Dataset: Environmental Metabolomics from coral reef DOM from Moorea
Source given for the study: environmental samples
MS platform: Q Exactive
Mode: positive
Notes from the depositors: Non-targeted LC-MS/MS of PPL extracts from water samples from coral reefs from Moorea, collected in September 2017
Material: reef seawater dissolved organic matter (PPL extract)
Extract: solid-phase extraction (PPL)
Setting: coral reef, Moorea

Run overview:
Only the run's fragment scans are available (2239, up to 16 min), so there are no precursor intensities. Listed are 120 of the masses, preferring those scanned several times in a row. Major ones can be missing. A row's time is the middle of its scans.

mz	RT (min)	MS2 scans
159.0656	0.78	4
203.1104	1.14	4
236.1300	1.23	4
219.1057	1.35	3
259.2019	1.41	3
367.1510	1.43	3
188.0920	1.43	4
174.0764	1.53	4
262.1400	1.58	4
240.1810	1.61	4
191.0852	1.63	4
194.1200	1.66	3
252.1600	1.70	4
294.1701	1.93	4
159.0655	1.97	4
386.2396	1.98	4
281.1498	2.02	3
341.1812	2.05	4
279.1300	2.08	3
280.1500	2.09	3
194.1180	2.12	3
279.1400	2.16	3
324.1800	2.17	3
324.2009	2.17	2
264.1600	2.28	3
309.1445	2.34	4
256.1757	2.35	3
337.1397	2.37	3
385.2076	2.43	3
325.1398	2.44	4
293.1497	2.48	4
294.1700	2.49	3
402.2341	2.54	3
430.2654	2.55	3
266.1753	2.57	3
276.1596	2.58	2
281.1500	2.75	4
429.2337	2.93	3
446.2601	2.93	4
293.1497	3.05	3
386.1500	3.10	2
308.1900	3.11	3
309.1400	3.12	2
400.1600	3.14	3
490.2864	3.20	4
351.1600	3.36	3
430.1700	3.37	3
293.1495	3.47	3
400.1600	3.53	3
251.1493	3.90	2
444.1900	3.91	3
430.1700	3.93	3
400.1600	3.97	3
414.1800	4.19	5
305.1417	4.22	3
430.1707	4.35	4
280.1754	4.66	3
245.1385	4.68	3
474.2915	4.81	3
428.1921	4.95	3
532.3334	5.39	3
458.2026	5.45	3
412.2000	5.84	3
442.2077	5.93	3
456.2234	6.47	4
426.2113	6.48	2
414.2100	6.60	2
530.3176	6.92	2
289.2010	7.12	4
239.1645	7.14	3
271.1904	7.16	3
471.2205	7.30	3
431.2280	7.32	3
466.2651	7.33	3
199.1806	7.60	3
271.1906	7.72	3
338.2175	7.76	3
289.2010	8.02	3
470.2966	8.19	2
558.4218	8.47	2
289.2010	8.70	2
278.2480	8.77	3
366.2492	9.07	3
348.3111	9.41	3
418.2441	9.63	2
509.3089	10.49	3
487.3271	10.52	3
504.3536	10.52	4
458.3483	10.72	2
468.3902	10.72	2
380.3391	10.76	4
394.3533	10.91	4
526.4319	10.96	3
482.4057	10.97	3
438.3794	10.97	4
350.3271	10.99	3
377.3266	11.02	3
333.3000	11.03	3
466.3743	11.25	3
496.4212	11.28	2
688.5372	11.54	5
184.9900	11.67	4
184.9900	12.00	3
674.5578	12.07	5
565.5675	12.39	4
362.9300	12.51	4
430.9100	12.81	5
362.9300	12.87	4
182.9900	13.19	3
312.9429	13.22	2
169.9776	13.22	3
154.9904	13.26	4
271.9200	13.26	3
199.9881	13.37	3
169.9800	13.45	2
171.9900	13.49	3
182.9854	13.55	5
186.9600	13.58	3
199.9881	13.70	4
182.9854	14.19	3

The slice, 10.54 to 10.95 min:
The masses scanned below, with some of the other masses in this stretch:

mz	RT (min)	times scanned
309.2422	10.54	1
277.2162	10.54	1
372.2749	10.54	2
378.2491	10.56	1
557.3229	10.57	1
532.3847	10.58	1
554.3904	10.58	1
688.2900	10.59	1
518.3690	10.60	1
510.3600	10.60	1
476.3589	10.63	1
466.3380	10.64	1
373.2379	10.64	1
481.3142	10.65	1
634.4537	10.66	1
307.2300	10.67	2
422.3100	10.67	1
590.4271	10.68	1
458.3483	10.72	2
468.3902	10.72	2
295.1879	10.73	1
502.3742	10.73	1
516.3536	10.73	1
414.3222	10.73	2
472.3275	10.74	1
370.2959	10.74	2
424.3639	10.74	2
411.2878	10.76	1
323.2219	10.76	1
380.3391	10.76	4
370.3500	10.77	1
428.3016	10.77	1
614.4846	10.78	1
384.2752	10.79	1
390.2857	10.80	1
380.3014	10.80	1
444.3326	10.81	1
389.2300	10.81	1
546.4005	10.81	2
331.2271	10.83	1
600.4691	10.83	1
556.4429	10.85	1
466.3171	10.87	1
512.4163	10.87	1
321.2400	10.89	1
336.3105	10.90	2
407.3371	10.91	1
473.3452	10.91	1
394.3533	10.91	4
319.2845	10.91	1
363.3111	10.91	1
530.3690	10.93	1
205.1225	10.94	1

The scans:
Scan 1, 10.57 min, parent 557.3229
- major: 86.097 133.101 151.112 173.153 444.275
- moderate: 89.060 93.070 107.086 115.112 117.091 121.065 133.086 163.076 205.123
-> Formula candidates: C31H45N2O7+ 0.60. If C31H45N2O7+: assigned ions: 444.275 C26H38NO5+, 205.123 C13H17O2+, 173.153 C10H21O2+, 163.076 C10H11O2+, 151.112 C10H15O+, 133.101 C10H13+, 121.065 C8H9O+, 117.091 C6H13O2+, 115.112 C7H15O+, 107.086 C8H11+, 93.070 C7H9+, 86.097 C5H12N+.

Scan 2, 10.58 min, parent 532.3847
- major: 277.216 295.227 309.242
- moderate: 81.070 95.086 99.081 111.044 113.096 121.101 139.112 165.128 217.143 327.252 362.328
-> Likely formula C28H50O8 ([M+NH4]+, ion C28H54NO8+). A better scan would help confirm this.
Candidates for C28H50O8 [M+NH4]+, with the chance of each:
  CC(C)(C)CC(C)(C)c1ccc(OCCOCCOCCOCCOCCOCCOCCO)cc1: 0.18
  none of these: 0.82
Peak assignments:
  m/z 81.070 C6H9+
  m/z 95.086 C7H11+
  m/z 99.081 C6H11O+
  m/z 111.044 C6H7O2+
  m/z 113.096 C7H13O+
  m/z 121.101 C9H13+
  m/z 139.112 C9H15O+
  m/z 165.128 C11H17O+
  m/z 217.143 C11H21O4+
  m/z 277.216 C18H29O2+
  m/z 295.227 C18H31O3+
  m/z 309.242 C19H33O3+
  m/z 362.328 C20H44NO4+

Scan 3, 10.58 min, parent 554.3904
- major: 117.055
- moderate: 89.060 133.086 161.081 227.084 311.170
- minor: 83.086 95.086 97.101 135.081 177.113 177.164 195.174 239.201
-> Likely formula C27H52O10 ([M+NH4]+, ion C27H56NO10+).
Peak assignments:
  m/z 83.086 C6H11+
  m/z 89.060 C4H9O2+
  m/z 95.086 C7H11+
  m/z 97.101 C7H13+
  m/z 117.055 C5H9O3+
  m/z 133.086 C6H13O3+
  m/z 135.081 C9H11O+
  m/z 161.081 C7H13O4+
  m/z 177.113 C8H17O4+
  m/z 177.164 C13H21+
  m/z 195.174 C13H23O+
  m/z 239.201 C15H27O2+
  m/z 311.170 C13H27O8+

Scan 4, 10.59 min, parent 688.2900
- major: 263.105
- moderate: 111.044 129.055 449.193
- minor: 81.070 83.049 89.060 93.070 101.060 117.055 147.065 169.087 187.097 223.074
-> By mass alone: 169.087 C9H13O3+, 129.055 C6H9O3+, 117.055 C5H9O3+, 111.044 C6H7O2+, 101.060 C5H9O2+.

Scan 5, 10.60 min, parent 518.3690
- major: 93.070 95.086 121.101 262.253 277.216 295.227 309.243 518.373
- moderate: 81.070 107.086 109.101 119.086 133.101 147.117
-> Formula candidates: C27H52NO8+ 0.84. If C27H52NO8+: assigned product ions: 309.243 C19H33O3+, 295.227 C18H31O3+, 277.216 C18H29O2+, 262.253 C18H32N+, 147.117 C11H15+, 133.101 C10H13+, 121.101 C9H13+, 119.086 C9H11+, 109.101 C8H13+, 107.086 C8H11+, 95.086 C7H11+, 93.070 C7H9+, 81.070 C6H9+.

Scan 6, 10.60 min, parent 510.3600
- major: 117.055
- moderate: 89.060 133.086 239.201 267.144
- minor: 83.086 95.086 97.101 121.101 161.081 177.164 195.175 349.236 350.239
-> By mass alone: 161.081 C7H13O4+, 133.086 C6H13O3+, 117.055 C5H9O3+, 89.060 C4H9O2+.

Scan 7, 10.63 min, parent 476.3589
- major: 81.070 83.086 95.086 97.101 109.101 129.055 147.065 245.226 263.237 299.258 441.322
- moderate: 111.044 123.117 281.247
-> Likely formula C25H46O7 ([M+NH4]+, ion C25H50NO7+).
Peak assignments:
  m/z 81.070 C6H9+
  m/z 83.086 C6H11+
  m/z 95.086 C7H11+
  m/z 97.101 C7H13+
  m/z 109.101 C8H13+
  m/z 111.044 C6H7O2+
  m/z 123.117 C9H15+
  m/z 129.055 C6H9O3+
  m/z 147.065 C6H11O4+
  m/z 245.226 C18H29+
  m/z 281.247 C18H33O2+
  m/z 299.258 C18H35O3+
  m/z 441.322 C25H45O6+ (loss of H2O + NH3)

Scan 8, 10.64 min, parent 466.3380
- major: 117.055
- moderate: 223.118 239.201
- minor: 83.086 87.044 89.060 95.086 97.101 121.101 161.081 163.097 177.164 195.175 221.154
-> Likely formula C23H44O8 ([M+NH4]+, ion C23H48NO8+).
Peak assignments:
  m/z 87.044 C4H7O2+
  m/z 89.060 C4H9O2+
  m/z 117.055 C5H9O3+
  m/z 161.081 C7H13O4+
  m/z 163.097 C7H15O4+
  m/z 177.164 C13H21+
  m/z 195.175 C13H23O+
  m/z 223.118 C9H19O6+
  m/z 239.201 C15H27O2+

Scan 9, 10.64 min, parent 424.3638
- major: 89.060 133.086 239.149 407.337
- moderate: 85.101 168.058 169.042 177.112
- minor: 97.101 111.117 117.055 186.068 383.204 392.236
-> Likely Laureth-5, CCCCCCCCCCCCOCCOCCOCCOCCOCCO or a close isomer (C22H46O6, [M+NH4]+). Class: Organooxygen compounds.
Peak assignments:
  m/z 85.101 C6H13+
  m/z 97.101 C7H13+
  m/z 111.117 C8H15+
  m/z 117.055 C5H9O3+
  m/z 239.149 C10H23O6+
  m/z 407.337 C22H47O6+ (loss of NH3)

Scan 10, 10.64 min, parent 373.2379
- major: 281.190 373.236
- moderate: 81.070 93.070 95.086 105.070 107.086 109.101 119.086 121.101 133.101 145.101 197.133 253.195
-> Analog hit: Iloprost | CC#CCC(C)C(O)C=CC1C(O)CC2CC(=CCCCC(=O)O)CC21 | [M+H-H2O]+ | delta +30.0106 | +CH2O. 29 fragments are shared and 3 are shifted. That gives C23H33O4+. The formula is firmer than the structure.
Peak assignments:
  m/z 81.070 C6H9+
  m/z 93.070 C7H9+
  m/z 95.086 C7H11+
  m/z 105.070 C8H9+
  m/z 107.086 C8H11+
  m/z 109.101 C8H13+
  m/z 119.086 C9H11+
  m/z 121.101 C9H13+
  m/z 133.101 C10H13+
  m/z 145.101 C11H13+
  m/z 197.133 C15H17+
  m/z 373.236 C23H33O4+ precursor

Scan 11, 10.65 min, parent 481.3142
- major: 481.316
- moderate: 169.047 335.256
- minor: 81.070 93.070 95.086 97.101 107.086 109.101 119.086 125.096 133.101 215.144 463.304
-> Appears at about the same time as scan 7, and the two masses fit one molecule, C25H46O7, as [M+NH4]+ there and [M+Na]+ here. That would make the ion C25H46NaO7+.
Peak assignments:
  m/z 81.070 C6H9+
  m/z 93.070 C7H9+
  m/z 95.086 C7H11+
  m/z 97.101 C7H13+
  m/z 107.086 C8H11+
  m/z 109.101 C8H13+
  m/z 119.086 C9H11+
  m/z 125.096 C8H13O+
  m/z 133.101 C10H13+
  m/z 169.047 C6H10NaO4+
  m/z 215.144 C15H19O+
  m/z 335.256 C19H36NaO3+
  m/z 463.304 C25H44NaO6+ (loss of H2O)
  m/z 481.316 C25H46NaO7+ precursor

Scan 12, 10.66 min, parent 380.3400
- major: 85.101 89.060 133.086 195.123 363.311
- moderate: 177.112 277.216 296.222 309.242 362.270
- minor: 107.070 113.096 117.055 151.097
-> By mass alone: 151.097 C6H15O4+, 133.086 C6H13O3+, 117.055 C5H9O3+, 113.096 C7H13O+, 107.070 C4H11O3+, 89.060 C4H9O2+, 85.101 C6H13+.

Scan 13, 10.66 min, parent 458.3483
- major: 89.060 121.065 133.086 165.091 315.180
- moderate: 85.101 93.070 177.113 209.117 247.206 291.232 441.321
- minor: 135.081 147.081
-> Likely formula C25H44O6 ([M+NH4]+, ion C25H48NO6+).
Candidates for C25H44O6 [M+NH4]+, with the chance of each:
  CCCCCCC(C)(C)c1ccc(OCCOCCOCCOCCOCCO)cc1: 0.28
  CCCCCCCCCc1ccc(OCCOCCOCCOCCOCCO)cc1: 0.14
  none of these: 0.58
Peak assignments:
  m/z 85.101 C6H13+
  m/z 93.070 C7H9+
  m/z 121.065 C8H9O+
  m/z 135.081 C9H11O+
  m/z 147.081 C10H11O+
  m/z 165.091 C10H13O2+
  m/z 209.117 C12H17O3+
  m/z 247.206 C17H27O+
  m/z 315.180 C16H27O6+
  m/z 441.321 C25H45O6+ (loss of NH3)

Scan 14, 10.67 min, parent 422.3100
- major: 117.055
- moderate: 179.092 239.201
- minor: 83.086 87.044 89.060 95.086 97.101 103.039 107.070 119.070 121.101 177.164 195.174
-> By mass alone: 119.070 C5H11O3+, 117.055 C5H9O3+, 87.044 C4H7O2+.

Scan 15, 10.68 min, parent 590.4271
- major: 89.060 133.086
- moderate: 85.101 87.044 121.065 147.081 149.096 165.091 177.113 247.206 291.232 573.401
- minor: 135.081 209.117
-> Tentatively CCCCCCCCCc1ccc(OCCOCCOCCOCCOCCOCCOCCOCCO)cc1 or a related isomer (C31H56O9, [M+NH4]+).
Candidates for C31H56O9 [M+NH4]+, with the chance of each:
  CCCCCCCCCc1ccc(OCCOCCOCCOCCOCCOCCOCCOCCO)cc1: 0.30
  CCCCCCC(C)(C)c1ccc(OCCOCCOCCOCCOCCOCCOCCOCCO)cc1: 0.20
  none of these: 0.50
Peak assignments:
  m/z 85.101 C6H13+
  m/z 87.044 C4H7O2+
  m/z 121.065 C8H9O+
  m/z 135.081 C9H11O+
  m/z 147.081 C10H11O+
  m/z 149.096 C10H13O+
  m/z 165.091 C10H13O2+
  m/z 209.117 C12H17O3+
  m/z 247.206 C17H27O+
  m/z 291.232 C19H31O2+
  m/z 573.401 C31H57O9+ (loss of NH3)

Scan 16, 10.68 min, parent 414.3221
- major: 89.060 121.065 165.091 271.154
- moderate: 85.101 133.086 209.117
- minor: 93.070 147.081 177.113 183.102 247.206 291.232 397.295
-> Likely formula C23H40O5 ([M+NH4]+, ion C23H44NO5+).
Peak assignments:
  m/z 85.101 C6H13+
  m/z 93.070 C7H9+
  m/z 121.065 C8H9O+
  m/z 147.081 C10H11O+
  m/z 165.091 C10H13O2+
  m/z 183.102 C10H15O3+
  m/z 209.117 C12H17O3+
  m/z 271.154 C14H23O5+
  m/z 397.295 C23H41O5+ (loss of NH3)

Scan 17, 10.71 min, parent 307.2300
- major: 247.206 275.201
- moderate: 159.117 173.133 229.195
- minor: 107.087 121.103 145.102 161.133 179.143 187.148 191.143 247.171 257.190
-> No confident match or formula.

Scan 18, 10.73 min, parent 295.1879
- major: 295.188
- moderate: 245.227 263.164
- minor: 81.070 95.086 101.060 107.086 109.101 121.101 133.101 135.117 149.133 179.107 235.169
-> Likely formula C15H28O4 ([M+Na]+, ion C15H28NaO4+). Another ion of the same compound would help confirm this.
Peak assignments:
  m/z 81.070 C6H9+
  m/z 95.086 C7H11+
  m/z 101.060 C5H9O2+
  m/z 107.086 C8H11+
  m/z 109.101 C8H13+
  m/z 121.101 C9H13+
  m/z 133.101 C10H13+
  m/z 135.117 C10H15+
  m/z 149.133 C11H17+
  m/z 235.169 C15H23O2+
  m/z 295.188 C15H28NaO4+ precursor

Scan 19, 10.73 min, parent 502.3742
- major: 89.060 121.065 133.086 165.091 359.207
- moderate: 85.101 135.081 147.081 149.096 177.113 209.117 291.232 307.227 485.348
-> Likely formula C27H48O7 ([M+NH4]+, ion C27H52NO7+).
Candidates for C27H48O7 [M+NH4]+, with the chance of each:
  CCCCCCC(C)(C)c1ccc(OCCOCCOCCOCCOCCOCCO)cc1: 0.21
  CCCCCCCCCc1ccc(OCCOCCOCCOCCOCCOCCO)cc1: 0.14
  none of these: 0.65
Peak assignments:
  m/z 85.101 C6H13+
  m/z 121.065 C8H9O+
  m/z 135.081 C9H11O+
  m/z 147.081 C10H11O+
  m/z 149.096 C10H13O+
  m/z 165.091 C10H13O2+
  m/z 209.117 C12H17O3+
  m/z 359.207 C18H31O7+
  m/z 485.348 C27H49O7+ (loss of NH3)

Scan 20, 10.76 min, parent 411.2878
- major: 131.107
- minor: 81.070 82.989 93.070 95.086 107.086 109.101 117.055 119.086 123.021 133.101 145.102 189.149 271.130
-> Best ion formula, uncertain: C25H40NaO3+. Another ion of the same compound would help confirm this.
Peak assignments:
  m/z 81.070 C6H9+
  m/z 95.086 C7H11+
  m/z 107.086 C8H11+
  m/z 109.101 C8H13+
  m/z 117.055 C5H9O3+
  m/z 119.086 C9H11+
  m/z 131.107 C7H15O2+
  m/z 133.101 C10H13+
  m/z 145.102 C11H13+
  m/z 189.149 C10H21O3+
  m/z 271.130 C15H20NaO3+

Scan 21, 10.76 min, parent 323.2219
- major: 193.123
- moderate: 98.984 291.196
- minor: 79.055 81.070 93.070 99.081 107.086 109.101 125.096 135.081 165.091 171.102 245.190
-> Likely formula C19H30O4 ([M+H]+, ion C19H31O4+).
Peak assignments:
  m/z 99.081 C6H11O+
  m/z 165.091 C10H13O2+
  m/z 193.123 C12H17O2+
  m/z 291.196 C18H27O3+ (loss of CH4O)

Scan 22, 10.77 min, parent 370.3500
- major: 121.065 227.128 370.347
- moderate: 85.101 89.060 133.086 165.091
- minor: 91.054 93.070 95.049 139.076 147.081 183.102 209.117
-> By mass alone: 165.091 C10H13O2+, 139.076 C8H11O2+, 133.086 C6H13O3+, 121.065 C8H9O+, 93.070 C7H9+, 89.060 C4H9O2+, 85.101 C6H13+.

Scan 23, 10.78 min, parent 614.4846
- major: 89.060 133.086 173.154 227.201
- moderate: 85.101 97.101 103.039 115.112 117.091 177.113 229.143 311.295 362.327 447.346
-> Tentatively CCCCCCCCCCCCCOCCOCCOCCOCCOCCOCCOCCOCCOCCO or a related isomer (C31H64O10, [M+NH4]+).
Candidates for C31H64O10 [M+NH4]+, with the chance of each:
  CCCCCCCCCCCCCOCCOCCOCCOCCOCCOCCOCCOCCOCCO: 0.19
  CCCCCCCOCCOCCOCCOCCOCCOCCOCCOCCOCCOCCCCCC: 0.07
  CCCCCCCCCCOCC(C)OCC(C)OCC(C)OCCOCCOCCOCCOCCOCCO: 0.06
  CCCCCCCCCCOCCOCCOCCOCCOCCOCCOCCOCCOCCOC(C)C: 0.04
  none of these: 0.64
Peak assignments:
  m/z 85.101 C6H13+
  m/z 89.060 C4H9O2+
  m/z 97.101 C7H13+
  m/z 103.039 C4H7O3+
  m/z 115.112 C7H15O+
  m/z 117.091 C6H13O2+
  m/z 133.086 C6H13O3+
  m/z 173.154 C10H21O2+
  m/z 177.113 C8H17O4+
  m/z 227.201 C14H27O2+
  m/z 229.143 C12H21O4+
  m/z 311.295 C20H39O2+
  m/z 362.327 C20H44NO4+

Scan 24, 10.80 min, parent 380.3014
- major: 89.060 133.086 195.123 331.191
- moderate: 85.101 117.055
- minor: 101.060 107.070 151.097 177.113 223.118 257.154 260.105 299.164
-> Likely formula C19H38O6 ([M+NH4]+, ion C19H42NO6+).
Peak assignments:
  m/z 85.101 C6H13+
  m/z 89.060 C4H9O2+
  m/z 101.060 C5H9O2+
  m/z 107.070 C4H11O3+
  m/z 117.055 C5H9O3+
  m/z 133.086 C6H13O3+
  m/z 151.097 C6H15O4+
  m/z 177.113 C8H17O4+
  m/z 195.123 C8H19O5+
  m/z 223.118 C9H19O6+

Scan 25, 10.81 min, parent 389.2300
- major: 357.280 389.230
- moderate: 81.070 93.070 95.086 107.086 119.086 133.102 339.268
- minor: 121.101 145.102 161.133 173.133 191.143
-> Best ion formula, uncertain: C21H34NaO5+. A better scan would help confirm this.
Peak assignments:
  m/z 81.070 C6H9+
  m/z 93.070 C7H9+
  m/z 95.086 C7H11+
  m/z 107.086 C8H11+
  m/z 119.086 C9H11+
  m/z 121.101 C9H13+
  m/z 133.102 C10H13+
  m/z 145.102 C11H13+
  m/z 161.133 C12H17+
  m/z 173.133 C13H17+
  m/z 191.143 C13H19O+
  m/z 389.230 C21H34NaO5+ precursor

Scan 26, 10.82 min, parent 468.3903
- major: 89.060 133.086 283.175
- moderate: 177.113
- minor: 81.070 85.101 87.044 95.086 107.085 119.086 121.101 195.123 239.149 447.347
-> Likely formula C24H50O7 ([M+NH4]+, ion C24H54NO7+).
Candidates for C24H50O7 [M+NH4]+, with the chance of each:
  Hexaethylene glycol monododecyl ether, CCCCCCCCCCCCOCCOCCOCCOCCOCCOCCO: 0.38
  CCCCCCCCCCC(C)OCCOCCOCCOCCOCCOCCO (in silico): 0.05
  none of these: 0.57
Peak assignments:
  m/z 85.101 C6H13+
  m/z 195.123 C8H19O5+
  m/z 239.149 C10H23O6+
  m/z 283.175 C12H27O7+

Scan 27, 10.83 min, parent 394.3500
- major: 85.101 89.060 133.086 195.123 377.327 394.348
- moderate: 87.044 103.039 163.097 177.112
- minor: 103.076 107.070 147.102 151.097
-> By mass alone: 163.097 C7H15O4+, 151.097 C6H15O4+, 147.102 C7H15O3+, 133.086 C6H13O3+, 107.070 C4H11O3+, 103.076 C5H11O2+, 103.039 C4H7O3+, 89.060 C4H9O2+, 87.044 C4H7O2+, 85.101 C6H13+.

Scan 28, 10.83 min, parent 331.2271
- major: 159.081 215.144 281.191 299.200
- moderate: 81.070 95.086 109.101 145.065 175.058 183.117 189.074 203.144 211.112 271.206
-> Tentatively CCCCCC=CC=C1C=CC(=O)C1CC=CCCCC(=O)OC or a related isomer (C21H30O3, [M+H]+).
Candidates for C21H30O3 [M+H]+, with the chance of each:
  CCCCCC=CC=C1C=CC(=O)C1CC=CCCCC(=O)OC: 0.13
  none of these: 0.87
Peak assignments:
  m/z 81.070 C6H9+
  m/z 95.086 C7H11+
  m/z 109.101 C8H13+
  m/z 145.065 C10H9O+
  m/z 159.081 C11H11O+
  m/z 183.117 C14H15+
  m/z 203.144 C14H19O+
  m/z 215.144 C15H19O+
  m/z 271.206 C19H27O+ (loss of C2H4O2)
  m/z 281.191 C20H25O+
  m/z 299.200 C20H27O2+ (loss of CH4O)

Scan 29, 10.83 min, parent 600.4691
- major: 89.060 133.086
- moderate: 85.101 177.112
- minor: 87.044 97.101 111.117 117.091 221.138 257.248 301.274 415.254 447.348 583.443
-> Tentatively CCCCCCCCCCOCC(C)OCC(C)OCCOCCOCCOCCOCCOCCOCCO or a related isomer (C30H62O10, [M+NH4]+).
Peak assignments:
  m/z 85.101 C6H13+
  m/z 87.044 C4H7O2+
  m/z 89.060 C4H9O2+
  m/z 117.091 C6H13O2+
  m/z 133.086 C6H13O3+
  m/z 177.112 C8H17O4+
  m/z 257.248 C16H33O2+
  m/z 301.274 C18H37O3+
  m/z 583.443 C30H63O10+ (loss of NH3)

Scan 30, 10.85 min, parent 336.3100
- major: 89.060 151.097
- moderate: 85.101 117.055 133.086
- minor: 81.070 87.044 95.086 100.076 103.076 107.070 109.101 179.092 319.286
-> Tentatively Triethylene Glycol Monododecyl Ether, CCCCCCCCCCCCOCCOCCOCCO or a related isomer (C18H38O4, [M+NH4]+).
Peak assignments:
  m/z 85.101 C6H13+
  m/z 107.070 C4H11O3+
  m/z 117.055 C5H9O3+
  m/z 151.097 C6H15O4+

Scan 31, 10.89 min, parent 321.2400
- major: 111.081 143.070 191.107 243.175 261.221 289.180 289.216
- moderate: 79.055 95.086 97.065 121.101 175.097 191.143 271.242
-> By mass alone: 143.070 C7H11O3+, 121.101 C9H13+, 111.081 C7H11O+, 97.065 C6H9O+, 95.086 C7H11+, 79.055 C6H7+.

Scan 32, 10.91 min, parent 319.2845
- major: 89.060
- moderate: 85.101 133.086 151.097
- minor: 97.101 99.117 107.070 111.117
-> Elutes with scan 30, and together they fit one molecule, C18H38O4, as [M+NH4]+ there and [M+H]+ here. [M+H]+ of Triethylene Glycol Monododecyl Ether (C18H38O4); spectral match. CCCCCCCCCCCCOCCOCCOCCO Chain isomers are possible.
Peak assignments:
  m/z 85.101 C6H13+
  m/z 97.101 C7H13+
  m/z 99.117 C7H15+
  m/z 107.070 C4H11O3+
  m/z 111.117 C8H15+
  m/z 151.097 C6H15O4+

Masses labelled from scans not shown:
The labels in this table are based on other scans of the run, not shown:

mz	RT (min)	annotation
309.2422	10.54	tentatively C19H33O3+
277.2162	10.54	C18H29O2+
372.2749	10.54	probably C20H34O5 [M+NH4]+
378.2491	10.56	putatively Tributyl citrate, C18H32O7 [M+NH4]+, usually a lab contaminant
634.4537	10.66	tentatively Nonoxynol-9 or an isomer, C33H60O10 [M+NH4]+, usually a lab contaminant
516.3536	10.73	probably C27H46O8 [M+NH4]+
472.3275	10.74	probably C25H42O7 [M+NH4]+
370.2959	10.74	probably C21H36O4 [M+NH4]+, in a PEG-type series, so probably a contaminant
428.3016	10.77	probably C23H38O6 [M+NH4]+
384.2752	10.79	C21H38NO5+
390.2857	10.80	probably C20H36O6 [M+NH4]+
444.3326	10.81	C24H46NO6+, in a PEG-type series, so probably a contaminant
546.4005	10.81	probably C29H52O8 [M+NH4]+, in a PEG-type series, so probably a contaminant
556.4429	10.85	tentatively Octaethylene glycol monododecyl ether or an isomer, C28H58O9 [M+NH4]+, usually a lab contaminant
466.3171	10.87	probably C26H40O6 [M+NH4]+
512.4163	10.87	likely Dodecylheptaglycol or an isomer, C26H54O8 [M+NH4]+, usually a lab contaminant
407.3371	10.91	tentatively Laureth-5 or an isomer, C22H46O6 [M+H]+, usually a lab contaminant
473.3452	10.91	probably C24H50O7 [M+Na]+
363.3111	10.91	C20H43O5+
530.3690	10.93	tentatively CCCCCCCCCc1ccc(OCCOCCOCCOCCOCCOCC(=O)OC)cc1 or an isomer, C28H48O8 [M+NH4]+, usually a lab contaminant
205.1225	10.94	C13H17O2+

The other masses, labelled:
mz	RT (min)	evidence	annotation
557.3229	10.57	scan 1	unlabelled
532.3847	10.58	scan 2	probably C28H50O8 [M+NH4]+, in a PEG-type series, so probably a contaminant
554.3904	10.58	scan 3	probably C27H52O10 [M+NH4]+
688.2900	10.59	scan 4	unlabelled
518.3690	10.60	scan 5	unlabelled
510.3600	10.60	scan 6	unlabelled
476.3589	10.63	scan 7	probably C25H46O7 [M+NH4]+
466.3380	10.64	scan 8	probably C23H44O8 [M+NH4]+
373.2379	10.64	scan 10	C23H33O4+
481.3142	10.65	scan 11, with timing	probably [M+Na]+ of the molecule that gives 476.3589 (C25H46O7)
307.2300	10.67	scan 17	unlabelled
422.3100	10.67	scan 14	unlabelled
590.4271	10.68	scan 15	tentatively CCCCCCCCCc1ccc(OCCOCCOCCOCCOCCOCCOCCOCCO)cc1 or an isomer, C31H56O9 [M+NH4]+, usually a lab contaminant
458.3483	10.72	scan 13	probably C25H44O6 [M+NH4]+, in a PEG-type series, so probably a contaminant
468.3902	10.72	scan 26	probably C24H50O7 [M+NH4]+, in a PEG-type series, so probably a contaminant
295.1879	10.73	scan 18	probably C15H28O4 [M+Na]+
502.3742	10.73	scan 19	probably C27H48O7 [M+NH4]+, in a PEG-type series, so probably a contaminant
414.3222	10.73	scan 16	probably C23H40O5 [M+NH4]+, in a PEG-type series, so probably a contaminant
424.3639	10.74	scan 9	likely Laureth-5 or an isomer, C22H46O6 [M+NH4]+, usually a lab contaminant
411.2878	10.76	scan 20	tentatively C25H40NaO3+
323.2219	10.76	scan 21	probably C19H30O4 [M+H]+
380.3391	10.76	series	likely a PEG-type polymer or detergent, one of a series 44.026 Da apart in neutral mass
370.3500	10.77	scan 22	unlabelled
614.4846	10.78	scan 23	tentatively CCCCCCCCCCCCCOCCOCCOCCOCCOCCOCCOCCOCCOCCO or an isomer, C31H64O10 [M+NH4]+, usually a lab contaminant
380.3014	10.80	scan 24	probably C19H38O6 [M+NH4]+
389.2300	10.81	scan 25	tentatively C21H34NaO5+
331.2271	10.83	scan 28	tentatively CCCCCC=CC=C1C=CC(=O)C1CC=CCCCC(=O)OC or an isomer, C21H30O3 [M+H]+
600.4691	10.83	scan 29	tentatively CCCCCCCCCCOCC(C)OCC(C)OCCOCCOCCOCCOCCOCCOCCO or an isomer, C30H62O10 [M+NH4]+, usually a lab contaminant
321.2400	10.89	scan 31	unlabelled
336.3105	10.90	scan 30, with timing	probably [M+NH4]+ of the molecule that gives 319.2845 (putatively Triethylene Glycol Monododecyl Ether or an isomer), usually a lab contaminant
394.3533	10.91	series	likely a PEG-type polymer or detergent, one of a series 44.026 Da apart in neutral mass
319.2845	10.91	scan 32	putatively Triethylene Glycol Monododecyl Ether or an isomer, C18H38O4 [M+H]+, usually a lab contaminant

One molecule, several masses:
- At 10.63 min, 2 masses probably come from one molecule, C25H46O7: 476.3589 [M+NH4]+ and 481.3142 [M+Na]+.
- At 10.91 min, 2 masses probably come from one molecule, putatively Triethylene Glycol Monododecyl Ether or an isomer (C18H38O4), usually a lab contaminant: 319.2845 [M+H]+ and 336.3105 [M+NH4]+.